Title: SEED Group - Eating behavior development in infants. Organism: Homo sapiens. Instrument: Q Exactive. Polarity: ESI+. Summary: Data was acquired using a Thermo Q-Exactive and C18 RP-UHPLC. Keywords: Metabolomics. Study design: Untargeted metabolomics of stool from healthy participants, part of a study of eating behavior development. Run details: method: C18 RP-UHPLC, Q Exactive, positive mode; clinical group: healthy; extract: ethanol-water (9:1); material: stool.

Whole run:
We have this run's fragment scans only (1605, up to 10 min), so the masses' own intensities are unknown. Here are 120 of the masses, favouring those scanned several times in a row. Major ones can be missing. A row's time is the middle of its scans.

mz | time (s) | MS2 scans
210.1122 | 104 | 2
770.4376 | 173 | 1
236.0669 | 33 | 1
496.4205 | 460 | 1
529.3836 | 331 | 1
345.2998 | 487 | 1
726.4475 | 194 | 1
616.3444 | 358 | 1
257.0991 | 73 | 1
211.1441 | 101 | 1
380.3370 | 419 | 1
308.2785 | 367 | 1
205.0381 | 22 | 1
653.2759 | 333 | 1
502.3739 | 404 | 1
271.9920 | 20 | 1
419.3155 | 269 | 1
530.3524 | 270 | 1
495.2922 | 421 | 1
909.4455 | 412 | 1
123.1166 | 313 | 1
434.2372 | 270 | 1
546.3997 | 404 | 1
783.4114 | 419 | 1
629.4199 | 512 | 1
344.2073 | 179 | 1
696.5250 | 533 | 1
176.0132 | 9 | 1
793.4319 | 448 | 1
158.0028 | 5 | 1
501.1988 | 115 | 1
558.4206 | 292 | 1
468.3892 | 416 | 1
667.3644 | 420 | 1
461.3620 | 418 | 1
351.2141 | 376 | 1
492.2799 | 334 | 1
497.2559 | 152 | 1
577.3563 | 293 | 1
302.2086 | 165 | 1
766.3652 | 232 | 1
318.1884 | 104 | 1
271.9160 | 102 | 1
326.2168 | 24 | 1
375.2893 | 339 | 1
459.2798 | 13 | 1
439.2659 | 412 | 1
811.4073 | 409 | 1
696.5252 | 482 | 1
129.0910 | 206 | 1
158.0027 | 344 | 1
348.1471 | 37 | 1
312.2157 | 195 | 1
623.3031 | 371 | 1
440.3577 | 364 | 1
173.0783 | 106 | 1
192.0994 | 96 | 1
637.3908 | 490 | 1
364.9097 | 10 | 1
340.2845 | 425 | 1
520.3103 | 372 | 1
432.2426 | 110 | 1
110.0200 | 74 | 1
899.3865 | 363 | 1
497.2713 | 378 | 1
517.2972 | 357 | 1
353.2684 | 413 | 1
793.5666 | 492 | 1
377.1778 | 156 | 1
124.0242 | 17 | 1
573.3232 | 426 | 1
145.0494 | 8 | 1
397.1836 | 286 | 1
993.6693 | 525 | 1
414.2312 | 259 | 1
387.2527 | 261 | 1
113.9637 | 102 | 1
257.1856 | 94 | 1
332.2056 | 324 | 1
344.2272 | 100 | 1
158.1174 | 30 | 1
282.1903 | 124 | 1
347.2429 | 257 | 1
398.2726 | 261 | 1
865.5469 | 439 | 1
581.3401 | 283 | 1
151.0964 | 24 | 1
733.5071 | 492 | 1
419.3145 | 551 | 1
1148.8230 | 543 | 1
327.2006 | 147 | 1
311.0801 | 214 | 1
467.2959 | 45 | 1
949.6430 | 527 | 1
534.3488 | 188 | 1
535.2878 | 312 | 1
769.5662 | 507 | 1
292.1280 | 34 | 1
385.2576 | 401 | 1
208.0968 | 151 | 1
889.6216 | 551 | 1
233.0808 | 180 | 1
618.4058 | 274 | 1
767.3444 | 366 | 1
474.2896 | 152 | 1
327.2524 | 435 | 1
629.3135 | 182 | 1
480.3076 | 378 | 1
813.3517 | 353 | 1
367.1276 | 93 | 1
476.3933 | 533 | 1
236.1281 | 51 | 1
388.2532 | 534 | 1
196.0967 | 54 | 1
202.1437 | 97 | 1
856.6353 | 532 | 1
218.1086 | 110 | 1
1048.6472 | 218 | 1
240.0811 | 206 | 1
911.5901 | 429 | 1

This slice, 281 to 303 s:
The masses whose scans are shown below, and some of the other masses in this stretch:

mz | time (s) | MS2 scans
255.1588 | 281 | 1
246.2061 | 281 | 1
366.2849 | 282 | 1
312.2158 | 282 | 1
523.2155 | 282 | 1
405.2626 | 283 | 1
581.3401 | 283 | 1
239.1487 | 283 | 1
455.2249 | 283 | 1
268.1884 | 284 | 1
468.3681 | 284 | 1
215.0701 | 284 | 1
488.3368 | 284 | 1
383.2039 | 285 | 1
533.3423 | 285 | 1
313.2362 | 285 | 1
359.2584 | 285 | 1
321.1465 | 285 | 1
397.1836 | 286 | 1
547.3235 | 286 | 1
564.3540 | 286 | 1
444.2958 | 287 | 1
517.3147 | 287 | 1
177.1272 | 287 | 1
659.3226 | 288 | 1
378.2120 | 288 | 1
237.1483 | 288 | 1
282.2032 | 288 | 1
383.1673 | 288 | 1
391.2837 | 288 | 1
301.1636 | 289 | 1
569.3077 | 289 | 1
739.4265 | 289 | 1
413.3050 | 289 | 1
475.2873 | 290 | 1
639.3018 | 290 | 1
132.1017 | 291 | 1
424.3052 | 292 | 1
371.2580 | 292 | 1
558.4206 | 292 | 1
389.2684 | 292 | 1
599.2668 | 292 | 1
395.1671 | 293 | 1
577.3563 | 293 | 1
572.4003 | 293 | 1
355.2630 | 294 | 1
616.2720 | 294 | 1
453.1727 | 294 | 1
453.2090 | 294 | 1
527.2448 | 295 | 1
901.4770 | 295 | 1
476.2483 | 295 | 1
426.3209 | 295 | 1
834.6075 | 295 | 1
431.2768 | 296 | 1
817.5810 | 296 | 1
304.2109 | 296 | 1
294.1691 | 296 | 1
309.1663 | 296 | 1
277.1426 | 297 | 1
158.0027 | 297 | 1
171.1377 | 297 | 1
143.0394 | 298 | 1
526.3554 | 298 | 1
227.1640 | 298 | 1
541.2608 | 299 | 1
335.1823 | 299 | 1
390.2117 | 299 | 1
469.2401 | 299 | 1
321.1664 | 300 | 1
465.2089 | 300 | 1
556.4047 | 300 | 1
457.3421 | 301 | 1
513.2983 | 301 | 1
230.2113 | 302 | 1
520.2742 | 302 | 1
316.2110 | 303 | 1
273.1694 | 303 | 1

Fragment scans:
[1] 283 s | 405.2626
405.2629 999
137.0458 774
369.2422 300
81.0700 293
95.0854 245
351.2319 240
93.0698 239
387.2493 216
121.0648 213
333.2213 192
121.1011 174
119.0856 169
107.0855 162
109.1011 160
Precursor loses 2 H2O to 369.2422, 3 H2O to 351.2319. Small ions: 121.1011 C9H13+, 119.0856 C9H11+, 109.1011 C8H13+, 107.0855 C8H11+, 95.0854 C7H11+, 93.0698 C7H9+, 81.0700 C6H9+. No confident formula. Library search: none.

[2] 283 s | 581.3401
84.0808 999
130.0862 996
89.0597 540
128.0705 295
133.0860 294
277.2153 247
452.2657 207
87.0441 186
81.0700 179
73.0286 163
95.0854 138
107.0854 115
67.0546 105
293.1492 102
Ion formula probably C28H50N2NaO9+. Another ion of the same compound would help confirm this.
Fragment ions: 67.0546: C5H7+; 73.0286: C3H5O2+; 81.0700: C6H9+; 84.0808: C5H10N+; 87.0441: C4H7O2+; 89.0597: C4H9O2+; 95.0854: C7H11+; 107.0854: C8H11+; 128.0705: C6H10NO2+; 130.0862: C6H12NO2+; 277.2153: C18H29O2+; 293.1492: C15H21N2O4+; 452.2657: C24H38NO7+

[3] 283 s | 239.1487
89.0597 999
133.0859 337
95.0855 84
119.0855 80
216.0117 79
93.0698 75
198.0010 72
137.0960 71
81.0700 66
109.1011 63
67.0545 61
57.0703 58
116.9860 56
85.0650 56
[M+H]+ of C10H22O6, probably pentaethylene glycol, OCCOCCOCCOCCOCCO.
Ranked candidates for C10H22O6 [M+H]+: pentaethylene glycol, OCCOCCOCCOCCOCCO, p=76%; none of these, p=24%
Fragment ions: 57.0703: C4H9+; 67.0545: C5H7+; 81.0700: C6H9+; 85.0650: C5H9O+; 89.0597: C4H9O2+ (piece *CCOCCO); 93.0698: C7H9+; 95.0855: C7H11+; 109.1011: C8H13+; 119.0855: C9H11+; 137.0960: C9H13O+

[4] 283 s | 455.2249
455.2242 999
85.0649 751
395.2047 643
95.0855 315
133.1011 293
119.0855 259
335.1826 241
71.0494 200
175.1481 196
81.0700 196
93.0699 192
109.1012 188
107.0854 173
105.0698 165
C21H36NaO9+; most likely C21H36O9 as [M+Na]+. No structure assigned.
Fragment ions: 71.0494: C4H7O+; 81.0700: C6H9+; 85.0649: C5H9O+; 93.0699: C7H9+; 95.0855: C7H11+; 105.0698: C8H9+; 107.0854: C8H11+; 109.1012: C8H13+; 119.0855: C9H11+; 175.1481: C13H19+; 335.1826: C17H28NaO5+; 395.2047: C19H32NaO7+; 455.2242: C21H36NaO9+ (precursor)

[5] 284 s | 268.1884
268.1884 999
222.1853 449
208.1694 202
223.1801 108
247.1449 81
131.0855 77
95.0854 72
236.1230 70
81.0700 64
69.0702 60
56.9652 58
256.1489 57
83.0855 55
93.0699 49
Ion formula C13H27NNaO3+; adduct and structure open. Another ion of the same compound would help confirm this.

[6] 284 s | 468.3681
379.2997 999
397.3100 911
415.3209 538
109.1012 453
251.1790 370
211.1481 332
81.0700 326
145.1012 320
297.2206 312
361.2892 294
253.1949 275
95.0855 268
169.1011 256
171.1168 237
C27H50NO5+; most likely C27H46O5 as [M+NH4]+. No structure assigned. Class: Steroids and steroid derivatives.
Fragment ions: 81.0700: C6H9+; 95.0855: C7H11+; 109.1012: C8H13+; 145.1012: C11H13+; 169.1011: C13H13+; 171.1168: C13H15+; 211.1481: C16H19+; 251.1790: C19H23+; 253.1949: C19H25+; 379.2997: C27H39O+; 397.3100: C27H41O2+; 415.3209: C27H43O3+

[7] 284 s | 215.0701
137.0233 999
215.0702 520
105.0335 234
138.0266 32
[M+H]+ of C13H10O3, probably 2,4-Dihydroxybenzophenone, O=C(c1ccccc1)c1ccc(O)cc1O. Class: Benzene and substituted derivatives.
Ranked candidates for C13H10O3 [M+H]+: 2,4-Dihydroxybenzophenone, O=C(c1ccccc1)c1ccc(O)cc1O, p=73%; none of these, p=27%
Fragment ions: 105.0335: C7H5O+ benzoyl; 137.0233: C7H5O3+ (piece *C(=O)c1ccc(O)cc1O); 215.0702: C13H11O3+ (precursor)

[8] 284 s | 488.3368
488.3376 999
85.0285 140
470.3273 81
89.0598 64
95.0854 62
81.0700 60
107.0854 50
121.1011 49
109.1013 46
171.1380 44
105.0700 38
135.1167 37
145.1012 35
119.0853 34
Ion formula probably C29H46NO5+.
Fragment ions: 81.0700: C6H9+; 85.0285: C4H5O2+; 95.0854: C7H11+; 105.0700: C8H9+; 107.0854: C8H11+; 109.1013: C8H13+; 119.0853: C9H11+; 121.1011: C9H13+; 135.1167: C10H15+; 145.1012: C11H13+; 171.1380: C10H19O2+; 470.3273: C29H44NO4+; 488.3376: C29H46NO5+ (precursor)

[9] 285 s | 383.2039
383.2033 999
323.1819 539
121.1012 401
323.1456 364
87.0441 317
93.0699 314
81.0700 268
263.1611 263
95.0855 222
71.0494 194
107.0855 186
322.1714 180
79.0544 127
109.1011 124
Precursor loses C2H4O2 to 323.1819. Small ions: 121.1012 C9H13+, 109.1011 C8H13+, 107.0855 C8H11+, 95.0855 C7H11+, 93.0699 C7H9+, 87.0441 C4H7O2+, 81.0700 C6H9+, 79.0544 C6H7+, 71.0494 C4H7O+. No confident formula. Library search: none.

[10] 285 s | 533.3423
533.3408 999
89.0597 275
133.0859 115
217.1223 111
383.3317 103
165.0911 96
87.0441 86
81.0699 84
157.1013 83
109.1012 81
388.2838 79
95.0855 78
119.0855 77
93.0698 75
Small ions: 157.1013 C12H13+, 119.0855 C9H11+, 109.1012 C8H13+, 95.0855 C7H11+, 93.0698 C7H9+, 89.0597 C4H9O2+, 87.0441 C4H7O2+, 81.0699 C6H9+. Commonly read as 89.0597 (polyethylene glycol unit), though other structures fit. No confident formula. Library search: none.

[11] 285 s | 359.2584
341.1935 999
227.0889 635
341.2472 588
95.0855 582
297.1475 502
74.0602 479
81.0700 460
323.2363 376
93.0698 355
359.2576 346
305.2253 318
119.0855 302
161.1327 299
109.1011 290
Precursor loses H2O to 341.2472, 2 H2O to 323.2363. Small ions: 161.1327 C12H17+, 119.0855 C9H11+, 109.1011 C8H13+, 95.0855 C7H11+, 93.0698 C7H9+, 81.0700 C6H9+, 74.0602 C3H8NO+. No confident formula. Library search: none.

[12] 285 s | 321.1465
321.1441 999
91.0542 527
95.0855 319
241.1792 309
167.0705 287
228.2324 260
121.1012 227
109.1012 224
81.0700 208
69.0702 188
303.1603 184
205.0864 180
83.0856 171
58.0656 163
Precursor loses HPO3 to 241.1792. Small ions: 121.1012 C9H13+, 109.1012 C8H13+, 95.0855 C7H11+, 91.0542 C7H7+, 83.0856 C6H11+, 81.0700 C6H9+, 69.0702 C5H9+, 58.0656 C3H8N+. Commonly read as 91.0542 (benzyl or tropylium), though other structures fit. No confident formula. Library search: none.

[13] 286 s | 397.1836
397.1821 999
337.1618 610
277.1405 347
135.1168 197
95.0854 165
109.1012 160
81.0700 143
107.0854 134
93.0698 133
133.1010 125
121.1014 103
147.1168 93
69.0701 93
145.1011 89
Precursor loses C2H4O2 to 337.1618. Small ions: 147.1168 C11H15+, 145.1011 C11H13+, 135.1168 C10H15+, 121.1014 C9H13+, 109.1012 C8H13+, 107.0854 C8H11+, 95.0854 C7H11+, 93.0698 C7H9+, 81.0700 C6H9+, 69.0701 C5H9+. No confident formula. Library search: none.

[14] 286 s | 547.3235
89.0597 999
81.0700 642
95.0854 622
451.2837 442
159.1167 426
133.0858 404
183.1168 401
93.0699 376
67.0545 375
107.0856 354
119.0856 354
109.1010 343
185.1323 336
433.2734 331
Ion formula probably C31H47O8+. This scan alone may not settle the call.
Fragment ions: 67.0545: C5H7+; 81.0700: C6H9+; 93.0699: C7H9+; 95.0854: C7H11+; 107.0856: C8H11+; 109.1010: C8H13+; 119.0856: C9H11+; 159.1167: C12H15+; 183.1168: C14H15+; 185.1323: C14H17+; 433.2734: C29H37O3+; 451.2837: C29H39O4+

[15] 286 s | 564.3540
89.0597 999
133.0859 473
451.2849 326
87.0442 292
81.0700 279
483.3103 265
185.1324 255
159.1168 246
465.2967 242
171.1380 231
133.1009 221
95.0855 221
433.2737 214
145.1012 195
Ion formula probably C31H50NO8+.
Fragment ions: 81.0700: C6H9+; 87.0442: C4H7O2+; 95.0855: C7H11+; 145.1012: C11H13+; 159.1168: C12H15+; 171.1380: C10H19O2+; 185.1324: C14H17+; 433.2737: C29H37O3+; 451.2849: C29H39O4+; 483.3103: C30H43O5+

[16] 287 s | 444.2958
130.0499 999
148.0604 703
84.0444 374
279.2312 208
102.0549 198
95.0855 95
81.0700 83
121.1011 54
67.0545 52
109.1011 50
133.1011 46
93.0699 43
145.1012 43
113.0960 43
Tentatively 2-(17-carboxyheptadecanoylamino)pentanedioic acid, O=C(O)CCCCCCCCCCCCCCCCC(=O)NC(CCC(=O)O)C(=O)O or a related isomer (C23H41NO7, [M+H]+). Class: Carboxylic acids and derivatives.
Ranked candidates for C23H41NO7 [M+H]+: 2-(17-carboxyheptadecanoylamino)pentanedioic acid, O=C(O)CCCCCCCCCCCCCCCCC(=O)NC(CCC(=O)O)C(=O)O, p=17%; O=C(O)CCC(NC(=O)CCCCCCCC1OC1CCCCCCCCO)C(=O)O (in silico), p=5%; CCCCCCC(O)CC1OC1CCCCCCCC(=O)NC(CCC(=O)O)C(=O)O (in silico), p=4%; none of these, p=74%
Fragment ions: 67.0545: C5H7+; 81.0700: C6H9+; 84.0444: C4H6NO+; 93.0699: C7H9+; 95.0855: C7H11+; 102.0549: C4H8NO2+; 109.1011: C8H13+; 113.0960: C7H13O+; 121.1011: C9H13+; 130.0499: C5H8NO3+; 145.1012: C11H13+; 148.0604: C5H10NO4+; 279.2312: C18H31O2+

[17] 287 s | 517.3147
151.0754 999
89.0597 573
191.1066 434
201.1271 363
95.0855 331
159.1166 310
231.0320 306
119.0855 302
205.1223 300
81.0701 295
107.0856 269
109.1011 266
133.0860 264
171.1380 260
Small ions: 159.1166 C12H15+, 119.0855 C9H11+, 109.1011 C8H13+, 107.0856 C8H11+, 95.0855 C7H11+, 89.0597 C4H9O2+, 81.0701 C6H9+. Commonly read as 89.0597 (polyethylene glycol unit), though other structures fit. No confident formula. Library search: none.

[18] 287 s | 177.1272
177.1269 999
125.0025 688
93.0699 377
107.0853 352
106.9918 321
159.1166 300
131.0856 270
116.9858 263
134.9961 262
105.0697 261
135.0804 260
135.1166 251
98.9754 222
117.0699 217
Ion formula C12H17O+; adduct and structure open.
Fragment ions: 93.0699: C7H9+; 105.0697: C8H9+; 107.0853: C8H11+; 117.0699: C9H9+; 131.0856: C10H11+; 135.0804: C9H11O+; 135.1166: C10H15+; 159.1166: C12H15+; 177.1269: C12H17O+ (precursor)

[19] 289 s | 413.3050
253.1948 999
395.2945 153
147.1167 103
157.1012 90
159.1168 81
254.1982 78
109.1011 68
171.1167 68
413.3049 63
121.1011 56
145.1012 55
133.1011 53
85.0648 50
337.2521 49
Level 3: related to the [M+H-H2O]+ ion of diosgenin, CC1CCC2(OC1)OC1CC3C4CC=C5CC(O)CCC5(C)C4CCC3(C)C1C2C, with +O (+15.9949 Da). That gives C27H41O3+. Treat the relationship as a lead only.
Fragment ions: 109.1011: C8H13+; 121.1011: C9H13+; 145.1012: C11H13+; 147.1167: C11H15+; 157.1012: C12H13+; 159.1168: C12H15+; 171.1167: C13H15+; 253.1948: C19H25+; 395.2945: C27H39O2+; 413.3049: C27H41O3+ (precursor)

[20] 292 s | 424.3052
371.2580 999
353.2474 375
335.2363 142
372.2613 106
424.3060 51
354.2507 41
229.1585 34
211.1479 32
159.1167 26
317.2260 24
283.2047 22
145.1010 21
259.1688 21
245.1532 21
Likely 3-Dehydrocholic acid, CC(CCC(=O)O)C1CCC2C3C(O)CC4CC(=O)CCC4(C)C3CC(O)C12C or a close isomer (C24H38O5, [M+NH4]+). Class: Steroids and steroid derivatives.
Ranked candidates for C24H38O5 [M+NH4]+: 3-Dehydrocholic acid, CC(CCC(=O)O)C1CCC2C3C(O)CC4CC(=O)CCC4(C)C3CC(O)C12C, p=31%; none of these, p=69%
Fragment ions: 335.2363: C24H31O+; 353.2474: C24H33O2+; 371.2580: C24H35O3+; 424.3060: C24H42NO5+ (precursor)

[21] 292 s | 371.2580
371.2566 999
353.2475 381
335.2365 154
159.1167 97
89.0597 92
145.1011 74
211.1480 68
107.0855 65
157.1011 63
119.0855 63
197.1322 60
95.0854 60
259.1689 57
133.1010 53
Appears at about the same time as scan 20, and together they fit one molecule, C24H38O5, as [M+NH4]+ there and [M+H-2H2O]+ here. The ion is then C24H35O3+.
Ranked candidates for C24H38O5 [M+H-2H2O]+: CC(CCC(=O)O)C1CCC2C3C(=CC(O)C12C)C1(C)CCC(O)CC1CC3O, p=12%; CC(CCC(=O)O)C1CCC2C3C(=O)C(O)C4CC(O)CCC4(C)C3CCC12C, p=10%; CC(CCC(=O)O)C1CCC2C3C(O)C=C4CC(O)CCC4(C)C3C(O)CC12C, p=3%; none of these, p=75%
Fragment ions: 95.0854: C7H11+; 107.0855: C8H11+; 119.0855: C9H11+; 145.1011: C11H13+; 157.1011: C12H13+; 159.1167: C12H15+; 197.1322: C15H17+; 211.1480: C16H19+; 259.1689: C17H23O2+; 335.2365: C24H31O+; 353.2475: C24H33O2+; 371.2566: C24H35O3+ (precursor)

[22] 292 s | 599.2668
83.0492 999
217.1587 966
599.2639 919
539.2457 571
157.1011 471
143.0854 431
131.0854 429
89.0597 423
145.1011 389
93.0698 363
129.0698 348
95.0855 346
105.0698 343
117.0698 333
Ion formula probably C27H44NaO13+. Another ion of the same compound would help confirm this.
Fragment ions: 83.0492: C5H7O+; 89.0597: C4H9O2+; 93.0698: C7H9+; 95.0855: C7H11+; 105.0698: C8H9+; 117.0698: C9H9+; 129.0698: C10H9+; 131.0854: C10H11+; 143.0854: C11H11+; 145.1011: C11H13+; 157.1011: C12H13+; 217.1587: C15H21O+; 539.2457: C25H40NaO11+; 599.2639: C27H44NaO13+ (precursor)

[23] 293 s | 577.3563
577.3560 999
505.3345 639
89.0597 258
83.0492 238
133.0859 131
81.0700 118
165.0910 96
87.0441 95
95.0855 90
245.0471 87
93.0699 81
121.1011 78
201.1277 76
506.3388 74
Ion formula probably C27H54NaO11+.
Ranked candidates for C27H54O11 [M+Na]+: CCCCCCCCOCCOCCOCCOCCOCCOCCOCCOCCOCCC(=O)O, p=43%; none of these, p=57%
Fragment ions: 81.0700: C6H9+; 83.0492: C5H7O+; 87.0441: C4H7O2+; 89.0597: C4H9O2+; 93.0699: C7H9+; 95.0855: C7H11+; 121.1011: C9H13+; 165.0910: C10H13O2+; 201.1277: C14H17O+; 577.3560: C27H54NaO11+ (precursor)

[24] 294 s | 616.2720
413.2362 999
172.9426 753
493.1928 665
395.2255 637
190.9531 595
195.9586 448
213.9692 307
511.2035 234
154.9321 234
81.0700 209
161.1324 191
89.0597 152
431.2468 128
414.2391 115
Small ions: 161.1324 C12H17+, 89.0597 C4H9O2+, 81.0700 C6H9+. Commonly read as 89.0597 (polyethylene glycol unit), though other structures fit. No confident formula. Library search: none.

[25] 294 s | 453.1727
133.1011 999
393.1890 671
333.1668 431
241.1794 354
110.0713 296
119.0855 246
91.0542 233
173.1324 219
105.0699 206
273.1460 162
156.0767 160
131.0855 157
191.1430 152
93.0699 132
C20H30NaO10+; most likely C20H30O10 as [M+Na]+. No structure assigned.
Ranked candidates for C20H30O10 [M+Na]+: CC(=O)OC(C)CC(CC(CC1CC(OC(C)=O)CC(=O)O1)OC(C)=O)OC(C)=O, p=22%; CC(=O)OCC1C(COC(C)=O)C(COC(C)=O)C(COC(C)=O)C1COC(C)=O, p=4%; none of these, p=74%
Fragment ions: 91.0542: C7H7+; 93.0699: C7H9+; 105.0699: C8H9+; 119.0855: C9H11+; 131.0855: C10H11+; 173.1324: C13H17+; 191.1430: C13H19O+; 241.1794: C14H25O3+; 273.1460: C15H22NaO3+; 333.1668: C17H26NaO5+

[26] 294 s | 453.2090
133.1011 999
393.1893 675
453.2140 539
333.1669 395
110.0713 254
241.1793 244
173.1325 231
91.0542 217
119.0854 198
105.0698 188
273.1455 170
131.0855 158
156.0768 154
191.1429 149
Precursor loses C2H4O2 to 393.1893, C6H12O6 to 273.1455. Small ions: 173.1325 C13H17+, 131.0855 C10H11+, 119.0854 C9H11+, 105.0698 C8H9+, 91.0542 C7H7+. Commonly read as 91.0542 (benzyl or tropylium), though other structures fit. No confident formula. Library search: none.

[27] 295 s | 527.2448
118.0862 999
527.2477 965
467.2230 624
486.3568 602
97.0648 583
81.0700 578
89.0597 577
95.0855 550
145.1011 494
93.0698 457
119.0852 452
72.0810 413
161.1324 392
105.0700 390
Precursor loses C2H4O2 to 467.2230. Small ions: 161.1324 C12H17+, 145.1011 C11H13+, 119.0852 C9H11+, 118.0862 C5H12NO2+, 105.0700 C8H9+, 95.0855 C7H11+, 93.0698 C7H9+, 89.0597 C4H9O2+, 81.0700 C6H9+, 72.0810 C4H10N+. Commonly read as 89.0597 (polyethylene glycol unit), though other structures fit. No confident formula. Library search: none.

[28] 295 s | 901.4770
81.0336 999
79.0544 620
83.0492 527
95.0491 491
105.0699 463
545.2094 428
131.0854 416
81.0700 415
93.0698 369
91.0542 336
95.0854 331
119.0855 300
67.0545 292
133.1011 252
Small ions: 131.0854 C10H11+, 119.0855 C9H11+, 105.0699 C8H9+, 95.0854 C7H11+, 93.0698 C7H9+, 91.0542 C7H7+, 83.0492 C5H7O+, 81.0700 C6H9+, 81.0336 C5H5O+, 79.0544 C6H7+, 67.0545 C5H7+. Commonly read as 91.0542 (benzyl or tropylium), though other structures fit. No confident formula. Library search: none.

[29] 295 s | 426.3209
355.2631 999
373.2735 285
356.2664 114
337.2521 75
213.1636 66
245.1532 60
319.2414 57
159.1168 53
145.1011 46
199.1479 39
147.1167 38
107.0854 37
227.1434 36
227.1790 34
[M+NH4]+, C24H40O5, CC(CCC(=O)O)C1CCC2C3C(O)CC4CC(O)CCC4(C)C3CC(O)C12C, cholic acid [level 2]. Compound class: Lipids and lipid-like molecules / Steroids and steroid derivatives.
Fragment ions: 107.0854: C8H11+; 145.1011: C11H13+; 147.1167: C11H15+; 159.1168: C12H15+; 199.1479: C15H19+; 213.1636: C16H21+; 227.1434: C16H19O+; 227.1790: C17H23+; 337.2521: C24H33O+; 355.2631: C24H35O2+; 373.2735: C24H37O3+

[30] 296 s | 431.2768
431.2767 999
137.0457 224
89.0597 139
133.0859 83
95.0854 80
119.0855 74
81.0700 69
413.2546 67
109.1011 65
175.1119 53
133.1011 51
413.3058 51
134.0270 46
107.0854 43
Appears at about the same time as scan 29, and together they fit one molecule, C24H40O5, as [M+NH4]+ there and [M+Na]+ here. That would make the ion C24H40NaO5+.
Fragment ions: 81.0700: C6H9+; 95.0854: C7H11+; 107.0854: C8H11+; 109.1011: C8H13+; 119.0855: C9H11+; 175.1119: C12H15O+; 431.2767: C24H40NaO5+ (precursor)

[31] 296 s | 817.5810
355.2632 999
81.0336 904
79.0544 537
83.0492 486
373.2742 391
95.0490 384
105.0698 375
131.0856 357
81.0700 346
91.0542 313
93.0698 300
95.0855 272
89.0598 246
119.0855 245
Elutes with scan 29, and together they fit one molecule, C24H40O5, as [M+NH4]+ there and [2M+H]+ here. So this ion is probably C48H81O10+.
Fragment ions: 79.0544: C6H7+; 81.0336: C5H5O+; 81.0700: C6H9+; 83.0492: C5H7O+; 91.0542: C7H7+; 93.0698: C7H9+; 95.0490: C6H7O+; 95.0855: C7H11+; 105.0698: C8H9+; 119.0855: C9H11+; 131.0856: C10H11+; 355.2632: C24H35O2+; 373.2742: C24H37O3+

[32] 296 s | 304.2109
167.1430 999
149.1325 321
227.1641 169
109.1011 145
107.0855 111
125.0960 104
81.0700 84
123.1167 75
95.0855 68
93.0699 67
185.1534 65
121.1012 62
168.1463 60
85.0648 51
C15H30NO5+; most likely C15H26O5 as [M+NH4]+. No structure assigned.
Fragment ions: 81.0700: C6H9+; 85.0648: C5H9O+; 93.0699: C7H9+; 95.0855: C7H11+; 107.0855: C8H11+; 109.1011: C8H13+; 121.1012: C9H13+; 123.1167: C9H15+; 125.0960: C8H13O+; 149.1325: C11H17+; 167.1430: C11H19O+; 185.1534: C11H21O2+; 227.1641: C13H23O3+

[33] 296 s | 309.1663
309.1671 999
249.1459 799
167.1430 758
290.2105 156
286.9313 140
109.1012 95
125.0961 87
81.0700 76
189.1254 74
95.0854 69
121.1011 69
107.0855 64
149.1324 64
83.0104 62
Elutes with scan 32, and the two masses fit one molecule, C15H26O5, as [M+NH4]+ there and [M+Na]+ here. That would make the ion C15H26NaO5+.
Fragment ions: 81.0700: C6H9+; 83.0104: C2H4NaO2+; 95.0854: C7H11+; 107.0855: C8H11+; 109.1012: C8H13+; 121.1011: C9H13+; 125.0961: C8H13O+; 149.1324: C11H17+; 167.1430: C11H19O+; 189.1254: C11H18NaO+; 249.1459: C13H22NaO3+; 309.1671: C15H26NaO5+ (precursor)

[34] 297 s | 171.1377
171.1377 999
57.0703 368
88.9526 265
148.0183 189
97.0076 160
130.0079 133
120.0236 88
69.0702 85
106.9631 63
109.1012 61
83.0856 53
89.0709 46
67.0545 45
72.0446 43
Ion formula C10H19O2+; adduct and structure open. Possibly formed in the source.

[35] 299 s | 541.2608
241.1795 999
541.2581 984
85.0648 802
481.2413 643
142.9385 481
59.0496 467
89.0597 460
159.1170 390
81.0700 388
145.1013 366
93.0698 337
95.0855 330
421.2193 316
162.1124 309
Precursor loses C2H4O2 to 481.2413. Small ions: 159.1170 C12H15+, 145.1013 C11H13+, 95.0855 C7H11+, 93.0698 C7H9+, 89.0597 C4H9O2+, 85.0648 C5H9O+, 81.0700 C6H9+, 59.0496 C3H7O+. Commonly read as 89.0597 (polyethylene glycol unit), though other structures fit. Candidate ion formulas, none certain: C22H41N2O13+ 0.32. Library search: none.

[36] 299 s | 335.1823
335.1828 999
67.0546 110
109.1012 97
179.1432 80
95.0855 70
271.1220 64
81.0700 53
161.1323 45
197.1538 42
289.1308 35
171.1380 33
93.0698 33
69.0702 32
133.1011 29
Small ions: 161.1323 C12H17+, 109.1012 C8H13+, 95.0855 C7H11+, 93.0698 C7H9+, 81.0700 C6H9+, 69.0702 C5H9+, 67.0546 C5H7+. No confident formula. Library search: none.

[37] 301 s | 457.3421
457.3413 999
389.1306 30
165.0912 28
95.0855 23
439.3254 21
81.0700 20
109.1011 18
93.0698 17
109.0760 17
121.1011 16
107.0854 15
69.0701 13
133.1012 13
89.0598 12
Ion formula probably C28H45N2O3+.
Ranked candidates for C28H44N2O3 [M+H]+: CC(C)Oc1cnn(CC(=O)C2CCC3C4CCC5CC(C)(O)CCC5(C)C4CCC23C)c1, p=38%; CCc1cnn(CC(=O)C2CCC3C4CCC5CC(O)(COC)CCC5(C)C4CCC23C)c1, p=4%; none of these, p=58%
Fragment ions: 69.0701: C5H9+; 81.0700: C6H9+; 93.0698: C7H9+; 95.0855: C7H11+; 107.0854: C8H11+; 109.0760: C6H9N2+; 109.1011: C8H13+; 121.1011: C9H13+; 165.0912: C10H13O2+; 457.3413: C28H45N2O3+ (precursor)

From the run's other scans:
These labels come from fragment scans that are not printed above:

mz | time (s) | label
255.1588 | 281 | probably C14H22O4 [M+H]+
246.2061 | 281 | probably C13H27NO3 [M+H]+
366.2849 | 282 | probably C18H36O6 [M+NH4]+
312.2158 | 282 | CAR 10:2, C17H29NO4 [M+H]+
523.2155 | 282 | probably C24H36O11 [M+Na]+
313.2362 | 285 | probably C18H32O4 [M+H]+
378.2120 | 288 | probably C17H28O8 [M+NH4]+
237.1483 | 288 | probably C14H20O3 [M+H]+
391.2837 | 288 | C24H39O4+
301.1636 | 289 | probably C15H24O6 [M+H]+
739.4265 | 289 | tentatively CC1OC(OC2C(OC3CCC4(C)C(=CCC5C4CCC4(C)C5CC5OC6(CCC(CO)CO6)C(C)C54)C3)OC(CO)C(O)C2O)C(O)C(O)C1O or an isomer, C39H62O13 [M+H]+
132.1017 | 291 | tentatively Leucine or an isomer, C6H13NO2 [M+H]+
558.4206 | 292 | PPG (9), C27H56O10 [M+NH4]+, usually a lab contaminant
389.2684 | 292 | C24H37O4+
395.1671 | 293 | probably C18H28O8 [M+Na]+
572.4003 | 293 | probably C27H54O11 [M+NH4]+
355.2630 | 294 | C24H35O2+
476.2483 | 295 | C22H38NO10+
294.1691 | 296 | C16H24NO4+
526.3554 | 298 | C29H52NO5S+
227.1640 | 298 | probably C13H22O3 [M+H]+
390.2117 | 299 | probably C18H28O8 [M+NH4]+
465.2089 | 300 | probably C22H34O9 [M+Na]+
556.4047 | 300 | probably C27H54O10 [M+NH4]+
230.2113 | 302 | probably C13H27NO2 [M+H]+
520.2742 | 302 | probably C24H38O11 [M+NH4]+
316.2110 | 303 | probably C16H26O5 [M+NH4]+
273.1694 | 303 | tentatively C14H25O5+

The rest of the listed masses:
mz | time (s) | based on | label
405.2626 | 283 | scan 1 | unassigned
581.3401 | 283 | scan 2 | tentatively C28H50N2NaO9+
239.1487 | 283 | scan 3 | likely pentaethylene glycol, C10H22O6 [M+H]+, usually a lab contaminant
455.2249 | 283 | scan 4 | probably C21H36O9 [M+Na]+
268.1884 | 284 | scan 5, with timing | probably [M+Na]+ of the molecule that gives 246.2061 (C13H27NO3)
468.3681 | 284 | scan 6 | probably C27H46O5 [M+NH4]+
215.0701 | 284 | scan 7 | likely 2,4-Dihydroxybenzophenone, C13H10O3 [M+H]+, usually a lab contaminant
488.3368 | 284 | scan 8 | tentatively C29H46NO5+
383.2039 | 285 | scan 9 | unassigned
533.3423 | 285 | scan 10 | unassigned
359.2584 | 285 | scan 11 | unassigned
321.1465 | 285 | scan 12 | unassigned
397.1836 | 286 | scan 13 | unassigned
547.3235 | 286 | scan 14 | tentatively C31H47O8+
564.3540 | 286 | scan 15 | tentatively C31H50NO8+
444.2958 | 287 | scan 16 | tentatively 2-(17-carboxyheptadecanoylamino)pentanedioic acid or an isomer, C23H41NO7 [M+H]+
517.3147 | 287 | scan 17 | unassigned
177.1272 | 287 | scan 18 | C12H17O+
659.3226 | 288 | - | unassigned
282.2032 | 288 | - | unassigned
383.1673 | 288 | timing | probably [M+Na]+ of the molecule that gives 378.2120 (C17H28O8)
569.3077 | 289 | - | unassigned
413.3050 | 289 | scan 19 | C27H41O3+
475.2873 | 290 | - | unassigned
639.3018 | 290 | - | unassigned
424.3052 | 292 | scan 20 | likely 3-Dehydrocholic acid or an isomer, C24H38O5 [M+NH4]+
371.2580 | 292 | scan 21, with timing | probably [M+H-2H2O]+ of the molecule that gives 424.3052 (likely 3-Dehydrocholic acid or an isomer)
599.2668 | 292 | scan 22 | tentatively C27H44NaO13+
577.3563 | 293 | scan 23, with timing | probably [M+Na]+ of the molecule that gives 572.4003 (C27H54O11)
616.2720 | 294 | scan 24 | unassigned
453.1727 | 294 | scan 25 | probably C20H30O10 [M+Na]+
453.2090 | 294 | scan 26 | unassigned
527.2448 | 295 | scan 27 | unassigned
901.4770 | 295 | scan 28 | unassigned
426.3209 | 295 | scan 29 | putatively cholic acid, C24H40O5 [M+NH4]+
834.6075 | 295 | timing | probably [2M+NH4]+ of the molecule that gives 426.3209 (putatively cholic acid)
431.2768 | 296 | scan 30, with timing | probably [M+Na]+ of the molecule that gives 426.3209 (putatively cholic acid)
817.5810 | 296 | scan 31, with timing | probably [2M+H]+ of the molecule that gives 426.3209 (putatively cholic acid)
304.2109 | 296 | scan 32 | probably C15H26O5 [M+NH4]+
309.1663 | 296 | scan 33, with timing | probably [M+Na]+ of the molecule that gives 304.2109 (C15H26O5)
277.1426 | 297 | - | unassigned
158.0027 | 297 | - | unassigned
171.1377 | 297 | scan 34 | probably C10H19O2+
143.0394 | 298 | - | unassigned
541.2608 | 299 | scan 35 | unassigned
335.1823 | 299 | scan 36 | unassigned
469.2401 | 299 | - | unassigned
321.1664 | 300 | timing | probably [M+Na]+ of the molecule that gives 316.2110 (C16H26O5)
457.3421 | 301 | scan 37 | tentatively C28H45N2O3+
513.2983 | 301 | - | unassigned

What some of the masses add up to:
- At 281 s, 2 masses probably come from one molecule, C13H27NO3: 246.2061 [M+H]+ and 268.1884 [M+Na]+.
- At 288 s, 2 masses probably come from one molecule, C17H28O8: 378.2120 [M+NH4]+ and 383.1673 [M+Na]+.
- At 292 s, 2 masses probably come from one molecule, likely 3-Dehydrocholic acid or an isomer (C24H38O5): 424.3052 [M+NH4]+ and 371.2580 [M+H-2H2O]+.
- At 293 s, 2 masses probably come from one molecule, C27H54O11: 572.4003 [M+NH4]+ and 577.3563 [M+Na]+.
- At 295 s, 4 masses probably come from one molecule, putatively cholic acid (C24H40O5): 426.3209 [M+NH4]+, 431.2768 [M+Na]+, 817.5810 [2M+H]+ and 834.6075 [2M+NH4]+.
- At 296 s, 2 masses probably come from one molecule, C15H26O5: 304.2109 [M+NH4]+ and 309.1663 [M+Na]+.
- At 303 s, 2 masses probably come from one molecule, C16H26O5: 316.2110 [M+NH4]+ and 321.1664 [M+Na]+.